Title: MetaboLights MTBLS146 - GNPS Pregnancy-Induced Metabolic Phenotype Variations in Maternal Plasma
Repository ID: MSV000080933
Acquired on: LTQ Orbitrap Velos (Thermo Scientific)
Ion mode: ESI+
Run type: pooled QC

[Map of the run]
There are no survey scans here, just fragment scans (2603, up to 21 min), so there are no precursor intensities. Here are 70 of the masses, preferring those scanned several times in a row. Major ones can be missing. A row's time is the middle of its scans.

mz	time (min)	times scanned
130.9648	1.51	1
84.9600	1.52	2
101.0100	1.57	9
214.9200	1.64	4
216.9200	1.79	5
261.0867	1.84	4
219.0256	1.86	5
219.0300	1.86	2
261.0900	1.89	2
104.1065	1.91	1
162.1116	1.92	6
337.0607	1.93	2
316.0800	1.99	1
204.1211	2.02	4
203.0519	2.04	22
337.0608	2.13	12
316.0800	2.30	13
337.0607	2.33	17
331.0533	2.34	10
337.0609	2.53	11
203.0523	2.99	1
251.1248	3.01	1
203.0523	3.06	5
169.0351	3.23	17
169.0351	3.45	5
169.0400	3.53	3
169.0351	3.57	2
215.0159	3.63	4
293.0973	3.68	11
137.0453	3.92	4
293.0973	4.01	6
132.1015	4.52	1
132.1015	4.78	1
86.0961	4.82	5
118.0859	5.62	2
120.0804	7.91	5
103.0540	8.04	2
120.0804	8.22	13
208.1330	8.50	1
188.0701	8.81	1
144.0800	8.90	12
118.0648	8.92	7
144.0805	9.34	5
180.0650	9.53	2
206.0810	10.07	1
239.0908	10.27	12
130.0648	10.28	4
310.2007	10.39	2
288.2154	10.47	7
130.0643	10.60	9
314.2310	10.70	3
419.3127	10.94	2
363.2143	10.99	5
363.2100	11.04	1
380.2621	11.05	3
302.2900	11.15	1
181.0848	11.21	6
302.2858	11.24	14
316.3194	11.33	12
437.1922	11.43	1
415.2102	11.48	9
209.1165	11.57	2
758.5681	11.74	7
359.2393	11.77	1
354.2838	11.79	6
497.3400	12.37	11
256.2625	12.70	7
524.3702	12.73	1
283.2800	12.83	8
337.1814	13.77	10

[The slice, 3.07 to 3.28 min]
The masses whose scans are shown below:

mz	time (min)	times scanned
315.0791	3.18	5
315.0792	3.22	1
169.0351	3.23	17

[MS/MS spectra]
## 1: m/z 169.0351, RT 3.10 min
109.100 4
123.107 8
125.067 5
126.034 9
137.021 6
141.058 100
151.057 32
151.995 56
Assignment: Best ion formula, uncertain: C5H5N4O3+. A better scan would help confirm this. Some main peaks are unassigned, so the spectrum may be mixed.

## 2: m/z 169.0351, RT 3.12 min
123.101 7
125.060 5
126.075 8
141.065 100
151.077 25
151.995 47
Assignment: The ion is C5H5N4O3+. A better scan would help confirm this. Some main peaks are unassigned, so the spectrum may be mixed.

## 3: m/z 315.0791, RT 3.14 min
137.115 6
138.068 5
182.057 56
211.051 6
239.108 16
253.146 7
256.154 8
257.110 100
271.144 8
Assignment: Best ion formula, uncertain: C10H16N2NaO8+. A better scan would help confirm this. Some main peaks are unassigned, so the spectrum may be mixed.

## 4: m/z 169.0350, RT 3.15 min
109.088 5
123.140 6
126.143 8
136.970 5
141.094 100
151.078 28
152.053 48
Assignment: The ion is C5H5N4O3+. A better scan would help confirm this. Some main peaks are unassigned, so the spectrum may be mixed.

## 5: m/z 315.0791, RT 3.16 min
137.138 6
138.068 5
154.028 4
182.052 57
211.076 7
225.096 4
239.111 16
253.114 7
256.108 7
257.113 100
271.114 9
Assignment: The ion is C10H16N2NaO8+. A better scan would help confirm this. Some main peaks are unassigned, so the spectrum may be mixed.

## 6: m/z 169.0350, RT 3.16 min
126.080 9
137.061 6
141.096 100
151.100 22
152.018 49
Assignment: The ion is C5H5N4O3+. A better scan would help confirm this. Some main peaks are unassigned, so the spectrum may be mixed.

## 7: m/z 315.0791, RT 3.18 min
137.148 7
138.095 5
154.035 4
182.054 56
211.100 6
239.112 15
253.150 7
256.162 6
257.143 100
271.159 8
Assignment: Best ion formula, uncertain: C10H16N2NaO8+. A better scan would help confirm this. Some main peaks are unassigned, so the spectrum may be mixed.

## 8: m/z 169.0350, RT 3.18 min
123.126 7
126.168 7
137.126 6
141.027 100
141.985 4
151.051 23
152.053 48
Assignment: Best ion formula, uncertain: C5H5N4O3+. A better scan would help confirm this. Some main peaks are unassigned, so the spectrum may be mixed.

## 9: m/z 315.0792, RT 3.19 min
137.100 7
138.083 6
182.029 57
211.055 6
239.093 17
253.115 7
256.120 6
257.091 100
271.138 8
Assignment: Best ion formula, uncertain: C10H16N2NaO8+. A better scan would help confirm this. Some main peaks are unassigned, so the spectrum may be mixed.

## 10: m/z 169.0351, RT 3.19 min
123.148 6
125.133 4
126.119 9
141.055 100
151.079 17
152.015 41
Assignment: The ion is C5H5N4O3+. A better scan would help confirm this. Some main peaks are unassigned, so the spectrum may be mixed.

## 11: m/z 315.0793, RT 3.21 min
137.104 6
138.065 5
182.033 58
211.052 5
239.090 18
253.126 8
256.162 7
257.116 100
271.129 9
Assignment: Best ion formula, uncertain: C10H16N2NaO8+. A better scan would help confirm this. Some main peaks are unassigned, so the spectrum may be mixed.

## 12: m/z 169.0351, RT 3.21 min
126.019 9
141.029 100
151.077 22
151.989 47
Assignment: The ion is C5H5N4O3+. A better scan would help confirm this.

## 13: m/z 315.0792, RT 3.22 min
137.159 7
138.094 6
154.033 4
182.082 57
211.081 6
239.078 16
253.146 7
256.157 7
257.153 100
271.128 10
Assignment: Best ion formula, uncertain: C10H16N2NaO8+. A better scan would help confirm this. Some main peaks are unassigned, so the spectrum may be mixed.

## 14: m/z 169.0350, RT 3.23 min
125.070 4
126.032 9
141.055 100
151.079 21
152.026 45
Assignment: The ion is C5H5N4O3+. A better scan would help confirm this. Some main peaks are unassigned, so the spectrum may be mixed.

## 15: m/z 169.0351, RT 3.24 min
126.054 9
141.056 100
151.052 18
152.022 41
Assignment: Best ion formula, uncertain: C5H5N4O3+. A better scan would help confirm this. Some main peaks are unassigned, so the spectrum may be mixed.

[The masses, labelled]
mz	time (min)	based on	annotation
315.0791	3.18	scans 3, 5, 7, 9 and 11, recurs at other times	tentatively C10H16N2NaO8+ (the spectrum may be mixed) (perhaps background, or a peak's tail)
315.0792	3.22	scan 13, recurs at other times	tentatively C10H16N2NaO8+ (the spectrum may be mixed) (perhaps background, or a peak's tail)
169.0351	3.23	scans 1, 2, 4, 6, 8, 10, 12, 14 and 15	tentatively C5H5N4O3+ (the spectrum may be mixed)